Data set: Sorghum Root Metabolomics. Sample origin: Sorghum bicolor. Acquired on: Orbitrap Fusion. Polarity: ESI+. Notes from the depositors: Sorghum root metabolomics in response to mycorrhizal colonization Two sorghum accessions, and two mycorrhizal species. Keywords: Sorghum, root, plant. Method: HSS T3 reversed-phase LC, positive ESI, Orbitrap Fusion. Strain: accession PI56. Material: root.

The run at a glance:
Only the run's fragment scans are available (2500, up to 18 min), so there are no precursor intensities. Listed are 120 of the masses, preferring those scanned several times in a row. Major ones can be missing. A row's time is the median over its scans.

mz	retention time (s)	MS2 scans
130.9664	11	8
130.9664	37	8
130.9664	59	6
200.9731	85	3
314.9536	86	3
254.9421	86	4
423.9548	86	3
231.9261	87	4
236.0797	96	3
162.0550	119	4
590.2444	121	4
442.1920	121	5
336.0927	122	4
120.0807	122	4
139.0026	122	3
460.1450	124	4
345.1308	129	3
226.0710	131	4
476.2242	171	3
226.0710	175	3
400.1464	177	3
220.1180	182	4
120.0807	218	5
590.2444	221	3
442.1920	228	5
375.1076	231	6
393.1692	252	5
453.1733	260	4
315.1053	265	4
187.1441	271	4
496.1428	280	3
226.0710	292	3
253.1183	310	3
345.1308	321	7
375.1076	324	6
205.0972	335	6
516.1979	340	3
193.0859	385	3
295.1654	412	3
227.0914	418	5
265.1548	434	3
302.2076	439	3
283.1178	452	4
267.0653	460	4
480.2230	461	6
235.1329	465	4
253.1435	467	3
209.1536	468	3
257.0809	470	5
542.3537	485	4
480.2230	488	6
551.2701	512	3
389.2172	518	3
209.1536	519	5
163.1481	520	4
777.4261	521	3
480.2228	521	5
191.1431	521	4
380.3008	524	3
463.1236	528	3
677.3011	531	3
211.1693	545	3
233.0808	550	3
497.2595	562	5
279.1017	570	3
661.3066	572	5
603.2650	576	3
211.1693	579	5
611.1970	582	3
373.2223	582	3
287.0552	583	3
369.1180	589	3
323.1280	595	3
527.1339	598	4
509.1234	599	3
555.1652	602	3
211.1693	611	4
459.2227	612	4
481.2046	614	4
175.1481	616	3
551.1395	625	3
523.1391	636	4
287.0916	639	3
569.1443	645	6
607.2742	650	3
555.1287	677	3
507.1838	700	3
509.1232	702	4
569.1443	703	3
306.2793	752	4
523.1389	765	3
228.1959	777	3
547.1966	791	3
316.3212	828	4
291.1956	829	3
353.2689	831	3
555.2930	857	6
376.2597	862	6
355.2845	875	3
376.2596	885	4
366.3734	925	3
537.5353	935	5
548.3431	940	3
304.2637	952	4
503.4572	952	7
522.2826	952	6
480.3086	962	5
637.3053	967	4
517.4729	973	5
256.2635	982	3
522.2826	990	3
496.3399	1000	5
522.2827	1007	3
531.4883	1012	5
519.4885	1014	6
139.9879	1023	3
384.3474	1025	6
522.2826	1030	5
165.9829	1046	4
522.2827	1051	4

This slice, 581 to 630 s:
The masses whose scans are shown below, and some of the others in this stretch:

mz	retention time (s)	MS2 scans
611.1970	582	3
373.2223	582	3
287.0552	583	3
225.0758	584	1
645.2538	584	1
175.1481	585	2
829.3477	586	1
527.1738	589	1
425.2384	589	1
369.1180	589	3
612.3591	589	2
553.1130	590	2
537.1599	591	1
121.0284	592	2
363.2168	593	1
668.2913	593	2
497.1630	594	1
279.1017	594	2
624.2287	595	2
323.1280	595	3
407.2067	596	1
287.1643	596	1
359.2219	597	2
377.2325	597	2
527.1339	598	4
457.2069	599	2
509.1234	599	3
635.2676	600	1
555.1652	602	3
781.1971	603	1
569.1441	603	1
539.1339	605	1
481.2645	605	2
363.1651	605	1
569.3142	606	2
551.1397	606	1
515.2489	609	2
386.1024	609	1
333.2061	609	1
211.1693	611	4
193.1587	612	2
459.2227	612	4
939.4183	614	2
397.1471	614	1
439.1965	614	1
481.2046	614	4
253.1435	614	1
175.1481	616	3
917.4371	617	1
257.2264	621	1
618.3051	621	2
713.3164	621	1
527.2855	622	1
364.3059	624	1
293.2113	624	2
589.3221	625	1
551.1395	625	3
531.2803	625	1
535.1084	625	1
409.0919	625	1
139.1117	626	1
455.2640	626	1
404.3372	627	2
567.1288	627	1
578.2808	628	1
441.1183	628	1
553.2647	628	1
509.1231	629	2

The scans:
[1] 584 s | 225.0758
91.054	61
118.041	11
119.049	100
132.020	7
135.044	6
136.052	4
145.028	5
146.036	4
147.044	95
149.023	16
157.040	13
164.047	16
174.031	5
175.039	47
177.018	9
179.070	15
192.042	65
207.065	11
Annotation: Neutral formula C11H12O5 ([M+H]+); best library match Sinapic acid, SMILES OC(=O)C=Cc1cc(OC)c(O)c(OC)c1. Belongs to Phenylpropanoids and polyketides / Cinnamic acids and derivatives.
Peaks:
- 207.065 C11H11O4+ (loss of H2O)
- 192.042 C10H8O4+•
- 179.070 C10H11O3+ (loss of CH2O2)
- 177.018 C9H5O4+
- 175.039 C10H7O3+
- 164.047 C9H8O3+•
- 149.023 C8H5O3+ (loss of C3H8O2)
- 147.044 C9H7O2+ coumaroyl acylium
- 145.028 C9H5O2+
- 135.044 C8H7O2+ (loss of C3H6O3)
- 119.049 C8H7O+
- 118.041 C8H6O+•
- 91.054 C7H7+ benzyl/tropylium

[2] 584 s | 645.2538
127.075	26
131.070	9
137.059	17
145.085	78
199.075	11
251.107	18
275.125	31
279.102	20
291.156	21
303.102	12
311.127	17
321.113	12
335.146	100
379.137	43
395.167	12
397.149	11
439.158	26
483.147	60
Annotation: Small ions: 145.085 C7H13O3+, 137.059 C8H9O2+, 131.070 C6H11O3+, 127.075 C7H11O2+. No confident formula. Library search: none.

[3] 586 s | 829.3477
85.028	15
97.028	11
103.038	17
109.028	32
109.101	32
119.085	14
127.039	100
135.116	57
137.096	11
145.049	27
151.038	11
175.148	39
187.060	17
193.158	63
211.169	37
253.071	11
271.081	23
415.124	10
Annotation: Small ions: 151.038 C8H7O3+, 145.049 C6H9O4+, 137.096 C9H13O+, 135.116 C10H15+, 127.039 C6H7O3+, 119.085 C9H11+, 109.101 C8H13+, 109.028 C6H5O2+, 103.038 C4H7O3+, 97.028 C5H5O2+, 85.028 C4H5O2+. No confident formula. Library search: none.

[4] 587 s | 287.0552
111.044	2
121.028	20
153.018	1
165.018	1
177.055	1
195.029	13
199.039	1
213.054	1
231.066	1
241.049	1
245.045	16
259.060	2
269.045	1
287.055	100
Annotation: Ion formula C15H11O6+; adduct and structure open. Estimated probability 1.00. Likely class: Coumarins and derivatives.
Peaks:
- 287.055 C15H11O6+ precursor
- 259.060 C14H11O5+ (loss of CO)
- 245.045 C13H9O5+ (loss of C2H2O)
- 241.049 C14H9O4+ (loss of CH2O2)
- 195.029 C9H7O5+ (loss of C6H4O)
- 165.018 C8H5O4+
- 153.018 C7H5O4+
- 121.028 C7H5O2+

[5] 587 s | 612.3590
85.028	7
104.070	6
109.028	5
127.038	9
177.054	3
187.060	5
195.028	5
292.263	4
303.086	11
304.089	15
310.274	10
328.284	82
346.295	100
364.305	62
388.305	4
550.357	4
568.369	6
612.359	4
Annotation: Ion formula probably C28H54NO13+. Estimated probability 0.87.
Peaks:
- 612.359 C28H54NO13+ precursor
- 364.305 C19H42NO5+
- 346.295 C19H40NO4+
- 328.284 C19H38NO3+
- 310.274 C19H36NO2+
- 303.086 C16H15O6+
- 292.263 C19H34NO+
- 195.028 C9H7O5+
- 187.060 C8H11O5+
- 127.038 C6H7O3+
- 109.028 C6H5O2+
- 104.070 C4H10NO2+
- 85.028 C4H5O2+

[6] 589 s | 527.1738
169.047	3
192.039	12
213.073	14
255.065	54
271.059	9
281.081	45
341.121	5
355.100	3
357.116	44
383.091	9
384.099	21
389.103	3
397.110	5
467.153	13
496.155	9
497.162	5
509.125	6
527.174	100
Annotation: C22H32NaO13+; most likely C22H32O13 as [M+Na]+. No structure assigned. Estimated probability 0.97.
Peaks:
- 527.174 C22H32NaO13+ precursor
- 497.162 C21H30NaO12+ (loss of CH2O)
- 467.153 C22H27O11+
- 397.110 C16H22NaO10+
- 357.116 C14H22NaO9+
- 355.100 C14H20NaO9+
- 281.081 C17H13O4+
- 271.059 C15H11O5+
- 255.065 C15H11O4+
- 213.073 C8H14NaO5+
- 192.039 C8H9NaO4+•
- 169.047 C6H10NaO4+

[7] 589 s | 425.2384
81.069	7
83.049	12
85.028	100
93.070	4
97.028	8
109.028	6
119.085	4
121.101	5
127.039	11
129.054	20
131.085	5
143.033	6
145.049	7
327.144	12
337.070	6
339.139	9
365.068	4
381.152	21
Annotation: C19H37O10+; most likely C19H36O10 as [M+H]+. No structure assigned. Estimated probability 0.91. Likely class: Fatty Acyls.
Peaks:
- 327.144 C16H23O7+
- 145.049 C6H9O4+
- 143.033 C6H7O4+
- 131.085 C10H11+
- 129.054 C6H9O3+
- 127.039 C6H7O3+
- 121.101 C9H13+
- 119.085 C9H11+
- 109.028 C6H5O2+
- 97.028 C5H5O2+
- 93.070 C7H9+
- 85.028 C4H5O2+
- 83.049 C5H7O+
- 81.069 C6H9+

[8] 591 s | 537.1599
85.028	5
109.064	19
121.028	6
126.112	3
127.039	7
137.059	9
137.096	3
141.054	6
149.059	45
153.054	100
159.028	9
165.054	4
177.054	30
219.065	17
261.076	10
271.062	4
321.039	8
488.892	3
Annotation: C25H29O13+; most likely C25H28O13 as [M+H]+. No structure assigned. Estimated probability 0.91.
Peaks:
- 261.076 C14H13O5+
- 219.065 C12H11O4+
- 177.054 C10H9O3+
- 159.028 C6H7O5+
- 153.054 C8H9O3+
- 149.059 C9H9O2+
- 141.054 C7H9O3+
- 137.059 C8H9O2+
- 127.039 C6H7O3+
- 121.028 C7H5O2+
- 109.064 C7H9O+
- 85.028 C4H5O2+

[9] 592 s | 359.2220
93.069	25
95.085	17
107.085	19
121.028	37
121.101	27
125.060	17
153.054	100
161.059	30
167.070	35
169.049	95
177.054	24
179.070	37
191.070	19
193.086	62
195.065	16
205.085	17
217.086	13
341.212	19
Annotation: Ion formula C22H31O4+; adduct and structure open. Estimated probability 1.00.
Peaks:
- 205.085 C12H13O3+
- 195.065 C10H11O4+
- 193.086 C11H13O3+
- 191.070 C11H11O3+
- 179.070 C10H11O3+
- 177.054 C10H9O3+
- 169.049 C8H9O4+
- 167.070 C9H11O3+
- 161.059 C10H9O2+
- 153.054 C8H9O3+
- 125.060 C7H9O2+
- 121.101 C9H13+
- 121.028 C7H5O2+
- 107.085 C8H11+
- 95.085 C7H11+
- 93.069 C7H9+

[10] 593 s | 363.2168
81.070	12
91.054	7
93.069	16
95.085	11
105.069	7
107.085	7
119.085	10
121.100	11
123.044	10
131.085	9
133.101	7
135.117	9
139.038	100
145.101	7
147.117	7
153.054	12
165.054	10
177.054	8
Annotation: Ion formula C21H31O5+; adduct and structure open. Estimated probability 1.00.
Peaks:
- 177.054 C10H9O3+
- 165.054 C9H9O3+
- 153.054 C8H9O3+
- 147.117 C11H15+
- 145.101 C11H13+
- 139.038 C7H7O3+
- 135.117 C10H15+
- 133.101 C10H13+
- 131.085 C10H11+
- 123.044 C7H7O2+
- 121.100 C9H13+
- 119.085 C9H11+
- 107.085 C8H11+
- 105.069 C8H9+
- 95.085 C7H11+
- 93.069 C7H9+
- 91.054 C7H7+
- 81.070 C6H9+

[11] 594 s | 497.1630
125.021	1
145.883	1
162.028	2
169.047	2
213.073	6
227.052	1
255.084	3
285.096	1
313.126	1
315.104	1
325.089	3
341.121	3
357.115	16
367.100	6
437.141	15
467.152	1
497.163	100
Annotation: C21H30NaO12+; most likely C21H30O12 as [M+Na]+. No structure assigned. Estimated probability 0.99.
Peaks:
- 497.163 C21H30NaO12+ precursor
- 437.141 C19H26NaO10+ (loss of C2H4O2)
- 357.115 C14H22NaO9+
- 341.121 C14H22NaO8+
- 325.089 C13H18NaO8+
- 315.104 C12H20NaO8+
- 313.126 C15H21O7+
- 285.096 C13H17O7+
- 255.084 C10H16NaO6+
- 227.052 C8H12NaO6+
- 213.073 C8H14NaO5+
- 169.047 C6H10NaO4+

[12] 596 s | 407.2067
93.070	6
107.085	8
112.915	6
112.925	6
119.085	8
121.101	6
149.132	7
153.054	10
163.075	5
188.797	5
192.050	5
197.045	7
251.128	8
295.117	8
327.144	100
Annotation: Ion formula probably C22H31O7+.

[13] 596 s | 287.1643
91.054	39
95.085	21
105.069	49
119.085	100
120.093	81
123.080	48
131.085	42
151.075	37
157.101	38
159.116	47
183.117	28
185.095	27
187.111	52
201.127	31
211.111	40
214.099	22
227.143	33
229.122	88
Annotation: Ion formula C18H23O3+; adduct and structure open. Estimated probability 0.98.
Peaks:
- 229.122 C15H17O2+ (loss of C3H6O)
- 227.143 C16H19O+ (loss of C2H4O2)
- 214.099 C14H14O2+•
- 211.111 C15H15O+ (loss of C3H8O2)
- 201.127 C14H17O+ (loss of C4H6O2)
- 187.111 C13H15O+
- 185.095 C13H13O+
- 183.117 C14H15+
- 159.116 C12H15+
- 157.101 C12H13+
- 151.075 C9H11O2+
- 131.085 C10H11+
- 123.080 C8H11O+
- 120.093 C9H12+•
- 119.085 C9H11+
- 105.069 C8H9+
- 95.085 C7H11+
- 91.054 C7H7+

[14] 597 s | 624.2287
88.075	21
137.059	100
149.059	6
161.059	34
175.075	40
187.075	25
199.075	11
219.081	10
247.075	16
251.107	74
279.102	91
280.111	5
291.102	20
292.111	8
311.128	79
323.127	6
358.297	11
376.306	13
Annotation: Ion formula C29H38NO14+; adduct and structure open. Estimated probability 0.95. Likely class: 2-arylbenzofuran flavonoids.
Peaks:
- 323.127 C20H19O4+
- 311.128 C19H19O4+
- 292.111 C22H14N+
- 280.111 C21H14N+
- 279.102 C18H15O3+
- 251.107 C17H15O2+
- 247.075 C17H11O2+
- 219.081 C16H11O+
- 199.075 C13H11O2+
- 187.075 C12H11O2+
- 175.075 C11H11O2+
- 161.059 C10H9O2+
- 149.059 C9H9O2+
- 137.059 C8H9O2+

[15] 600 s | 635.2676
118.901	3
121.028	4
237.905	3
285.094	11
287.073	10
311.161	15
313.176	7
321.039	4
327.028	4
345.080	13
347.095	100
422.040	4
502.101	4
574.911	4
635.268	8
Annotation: C30H44NaO13+; most likely C30H44O13 as [M+Na]+. No structure assigned.

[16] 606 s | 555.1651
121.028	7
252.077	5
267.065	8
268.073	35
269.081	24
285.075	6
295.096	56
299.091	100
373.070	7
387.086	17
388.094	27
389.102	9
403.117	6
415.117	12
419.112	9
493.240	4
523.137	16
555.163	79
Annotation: Losses from the precursor: CH4O to 523.137. Formula candidates: C32H27O9+, score 0.85. If right, neutral C32H26O9, [M+H]+. If C32H27O9+: assigned ions: 523.137 C31H23O8+, 419.112 C24H19O7+, 415.117 C25H19O6+, 403.117 C24H19O6+, 389.102 C23H17O6+, 387.086 C23H15O6+, 373.070 C22H13O6+, 299.091 C17H15O5+, 295.096 C18H15O4+, 285.075 C16H13O5+, 269.081 C16H13O4+, 267.065 C16H11O4+, 121.028 C7H5O2+. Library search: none.

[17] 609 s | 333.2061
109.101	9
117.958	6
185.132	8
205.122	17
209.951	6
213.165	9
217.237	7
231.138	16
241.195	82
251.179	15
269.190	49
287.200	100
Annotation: Tentatively Gibberellin A12, C=C1CC23CC1CCC2C1(C)CCCC(C)(C(=O)O)C1C3C(=O)O or a related isomer (C20H28O4, [M+H]+). Estimated probability 0.58.
Peaks:
- 287.200 C19H27O2+ (loss of CH2O2)
- 269.190 C19H25O+ (loss of CH2O2 + H2O)
- 251.179 C19H23+
- 241.195 C18H25+ (loss of C2H4O4)
- 231.138 C15H19O2+
- 205.122 C13H17O2+
- 185.132 C14H17+
- 109.101 C8H13+
Ranked candidates for C20H28O4 [M+H]+:
- Gibberellin A12, C=C1CC23CC1CCC2C1(C)CCCC(C)(C(=O)O)C1C3C(=O)O, p=42%
- C=C1C(=O)OC23CCC4C(C)(C(=O)O)CCCC4(C)C2CCC1C3, p=4%
- none of these, p=54%

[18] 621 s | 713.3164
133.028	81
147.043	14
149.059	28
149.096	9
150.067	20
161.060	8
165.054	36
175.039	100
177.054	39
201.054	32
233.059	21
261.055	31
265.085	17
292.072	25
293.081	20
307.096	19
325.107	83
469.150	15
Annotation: Small ions: 149.096 C10H13O+. No confident formula. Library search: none.

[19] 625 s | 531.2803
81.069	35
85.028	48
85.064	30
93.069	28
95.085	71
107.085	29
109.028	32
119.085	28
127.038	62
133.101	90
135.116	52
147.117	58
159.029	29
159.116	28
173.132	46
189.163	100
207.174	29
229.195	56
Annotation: Ion formula C26H43O11+; adduct and structure open. Estimated probability 0.92.
Peaks:
- 229.195 C17H25+
- 207.174 C14H23O+
- 189.163 C14H21+
- 173.132 C13H17+
- 159.116 C12H15+
- 159.029 C6H7O5+
- 147.117 C11H15+
- 135.116 C10H15+
- 133.101 C10H13+
- 127.038 C6H7O3+
- 119.085 C9H11+
- 109.028 C6H5O2+
- 107.085 C8H11+
- 95.085 C7H11+
- 93.069 C7H9+
- 85.064 C5H9O+
- 85.028 C4H5O2+
- 81.069 C6H9+

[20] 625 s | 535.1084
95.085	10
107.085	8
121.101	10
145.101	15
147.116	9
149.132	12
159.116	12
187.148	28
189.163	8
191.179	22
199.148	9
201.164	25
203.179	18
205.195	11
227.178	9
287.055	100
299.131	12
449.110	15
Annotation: Tentatively Luteolin 7-O-(6''-malonylglucoside), O=C(O)CC(=O)OCC1OC(Oc2cc(O)c3c(=O)cc(-c4ccc(O)c(O)c4)oc3c2)C(O)C(O)C1O or a related isomer (C24H22O14, [M+H]+). Estimated probability 0.51.
Peaks:
- 287.055 C15H11O6+
- 159.116 C12H15+
- 147.116 C11H15+
- 145.101 C11H13+
- 121.101 C9H13+
- 107.085 C8H11+
- 95.085 C7H11+

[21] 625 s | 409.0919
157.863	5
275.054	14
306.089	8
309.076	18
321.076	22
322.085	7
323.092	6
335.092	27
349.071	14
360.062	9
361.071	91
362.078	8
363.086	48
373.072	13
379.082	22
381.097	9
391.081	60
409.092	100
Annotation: Ion formula C22H17O8+; adduct and structure open. Estimated probability 0.94.
Peaks:
- 409.092 C22H17O8+ precursor
- 391.081 C22H15O7+ (loss of H2O)
- 381.097 C21H17O7+ (loss of CO)
- 363.086 C21H15O6+ (loss of CH2O2)
- 361.071 C21H13O6+ (loss of CH4O2)
- 321.076 C19H13O5+ (loss of C3H4O3)
- 309.076 C18H13O5+
- 275.054 C14H11O6+

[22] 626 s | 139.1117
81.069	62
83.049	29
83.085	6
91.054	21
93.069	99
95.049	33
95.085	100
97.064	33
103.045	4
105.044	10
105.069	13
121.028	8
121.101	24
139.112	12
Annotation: Ion formula C9H15O+; adduct and structure open. Estimated probability 1.00.
Peaks:
- 139.112 C9H15O+ precursor
- 121.101 C9H13+ (loss of H2O)
- 105.069 C8H9+
- 97.064 C6H9O+ (loss of C3H6)
- 95.085 C7H11+ (loss of C2H4O)
- 95.049 C6H7O+ (loss of C3H8)
- 93.069 C7H9+ (loss of C2H6O)
- 91.054 C7H7+
- 83.085 C6H11+ (loss of C3H4O)
- 83.049 C5H7O+ (loss of C4H8)
- 81.069 C6H9+ (loss of C3H6O)

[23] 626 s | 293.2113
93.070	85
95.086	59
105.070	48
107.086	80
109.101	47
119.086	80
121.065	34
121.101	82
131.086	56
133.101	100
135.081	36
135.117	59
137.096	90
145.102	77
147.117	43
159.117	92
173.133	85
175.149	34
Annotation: C18H29O3+; most likely C18H28O3 as [M+H]+. No structure assigned. Estimated probability 0.89.
Peaks:
- 159.117 C12H15+
- 147.117 C11H15+
- 145.102 C11H13+
- 137.096 C9H13O+
- 135.117 C10H15+
- 135.081 C9H11O+
- 133.101 C10H13+
- 131.086 C10H11+
- 121.101 C9H13+
- 121.065 C8H9O+
- 119.086 C9H11+
- 109.101 C8H13+
- 107.086 C8H11+
- 105.070 C8H9+
- 95.086 C7H11+
- 93.070 C7H9+

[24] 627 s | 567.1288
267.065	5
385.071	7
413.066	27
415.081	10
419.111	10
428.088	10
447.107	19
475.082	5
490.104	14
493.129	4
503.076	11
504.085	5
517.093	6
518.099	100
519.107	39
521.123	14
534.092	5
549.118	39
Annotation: C32H23O10+; most likely C32H22O10 as [M+H]+. No structure assigned. Estimated probability 0.94.
Peaks:
- 549.118 C32H21O9+ (loss of H2O)
- 521.123 C31H21O8+ (loss of CH2O2)
- 519.107 C31H19O8+ (loss of CH4O2)
- 518.099 C31H18O8+•
- 490.104 C30H18O7+•
- 447.107 C25H19O8+
- 419.111 C24H19O7+
- 415.081 C24H15O7+
- 267.065 C16H11O4+

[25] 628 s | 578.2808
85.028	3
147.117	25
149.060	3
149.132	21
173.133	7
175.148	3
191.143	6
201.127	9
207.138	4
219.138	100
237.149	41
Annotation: C26H44NO13+; most likely C26H40O13 as [M+NH4]+. No structure assigned. Estimated probability 0.99.
Peaks:
- 237.149 C14H21O3+
- 219.138 C14H19O2+
- 201.127 C14H17O+
- 191.143 C13H19O+
- 173.133 C13H17+
- 149.132 C11H17+
- 147.117 C11H15+

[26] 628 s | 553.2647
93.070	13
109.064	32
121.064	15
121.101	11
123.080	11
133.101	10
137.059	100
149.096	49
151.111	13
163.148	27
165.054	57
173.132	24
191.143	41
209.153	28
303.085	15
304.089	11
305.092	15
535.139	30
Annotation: Ion formula C28H41O11+; adduct and structure open. Estimated probability 0.95.
Peaks:
- 303.085 C16H15O6+
- 209.153 C13H21O2+
- 191.143 C13H19O+
- 173.132 C13H17+
- 165.054 C9H9O3+
- 163.148 C12H19+
- 151.111 C10H15O+
- 149.096 C10H13O+
- 137.059 C8H9O2+
- 133.101 C10H13+
- 123.080 C8H11O+
- 121.101 C9H13+
- 121.064 C8H9O+
- 109.064 C7H9O+
- 93.070 C7H9+

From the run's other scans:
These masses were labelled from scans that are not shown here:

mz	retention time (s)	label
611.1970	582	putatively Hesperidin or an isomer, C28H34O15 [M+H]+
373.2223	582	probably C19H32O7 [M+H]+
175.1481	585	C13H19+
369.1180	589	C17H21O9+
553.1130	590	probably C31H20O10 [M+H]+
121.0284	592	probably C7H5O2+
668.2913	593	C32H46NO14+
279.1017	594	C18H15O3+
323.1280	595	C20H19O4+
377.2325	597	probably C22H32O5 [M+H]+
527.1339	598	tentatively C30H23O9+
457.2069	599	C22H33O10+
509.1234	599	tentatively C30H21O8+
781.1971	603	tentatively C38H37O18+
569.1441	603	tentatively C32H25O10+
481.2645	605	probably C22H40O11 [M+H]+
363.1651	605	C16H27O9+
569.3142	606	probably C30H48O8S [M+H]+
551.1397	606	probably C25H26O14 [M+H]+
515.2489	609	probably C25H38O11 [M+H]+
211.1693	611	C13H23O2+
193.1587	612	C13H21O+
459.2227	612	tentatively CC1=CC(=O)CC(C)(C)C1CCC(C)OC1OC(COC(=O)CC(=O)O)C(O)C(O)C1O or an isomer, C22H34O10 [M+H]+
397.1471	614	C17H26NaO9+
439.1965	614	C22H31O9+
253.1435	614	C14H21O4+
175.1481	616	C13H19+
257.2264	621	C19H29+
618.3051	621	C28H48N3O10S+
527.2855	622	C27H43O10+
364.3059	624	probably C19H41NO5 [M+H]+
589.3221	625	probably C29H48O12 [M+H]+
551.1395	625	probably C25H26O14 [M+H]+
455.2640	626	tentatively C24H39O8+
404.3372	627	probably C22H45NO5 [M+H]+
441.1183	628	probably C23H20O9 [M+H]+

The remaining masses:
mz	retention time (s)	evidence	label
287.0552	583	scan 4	C15H11O6+
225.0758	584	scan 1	putatively Sinapic acid, C11H12O5 [M+H]+
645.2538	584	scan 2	unknown
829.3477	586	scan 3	unknown
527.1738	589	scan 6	probably C22H32O13 [M+Na]+
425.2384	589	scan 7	probably C19H36O10 [M+H]+
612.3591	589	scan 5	tentatively C28H54NO13+
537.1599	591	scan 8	probably C25H28O13 [M+H]+
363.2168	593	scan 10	C21H31O5+
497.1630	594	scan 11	probably C21H30O12 [M+Na]+
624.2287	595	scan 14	C29H38NO14+
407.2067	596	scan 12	tentatively C22H31O7+
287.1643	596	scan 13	C18H23O3+
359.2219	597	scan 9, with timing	probably [M+H-H2O]+ of the molecule that gives 377.2325 (C22H32O5)
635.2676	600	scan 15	probably C30H44O13 [M+Na]+
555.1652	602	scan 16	unknown
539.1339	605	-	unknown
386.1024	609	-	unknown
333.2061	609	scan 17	tentatively Gibberellin A12 or an isomer, C20H28O4 [M+H]+
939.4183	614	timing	probably [2M+Na]+ of the molecule that gives 459.2227 (C22H34O10)
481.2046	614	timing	probably [M+Na]+ of the molecule that gives 459.2227 (C22H34O10)
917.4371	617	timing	probably [2M+H]+ of the molecule that gives 459.2227 (C22H34O10)
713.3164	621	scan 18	unknown
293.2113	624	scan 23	probably C18H28O3 [M+H]+
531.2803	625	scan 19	C26H43O11+
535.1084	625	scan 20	tentatively Luteolin 7-O-(6''-malonylglucoside) or an isomer, C24H22O14 [M+H]+
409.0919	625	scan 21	C22H17O8+
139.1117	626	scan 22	C9H15O+
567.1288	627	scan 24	probably C32H22O10 [M+H]+
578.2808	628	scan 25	probably C26H40O13 [M+NH4]+
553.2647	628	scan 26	C28H41O11+
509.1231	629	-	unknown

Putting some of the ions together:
- At 597 s, 2 masses probably come from one molecule, C22H32O5: 377.2325 [M+H]+ and 359.2219 [M+H-H2O]+.
- At 612 s, 4 masses probably come from one molecule, tentatively CC1=CC(=O)CC(C)(C)C1CCC(C)OC1OC(COC(=O)CC(=O)O)C(O)C(O)C1O or an isomer (C22H34O10): 459.2227 [M+H]+, 481.2046 [M+Na]+, 917.4371 [2M+H]+ and 939.4183 [2M+Na]+.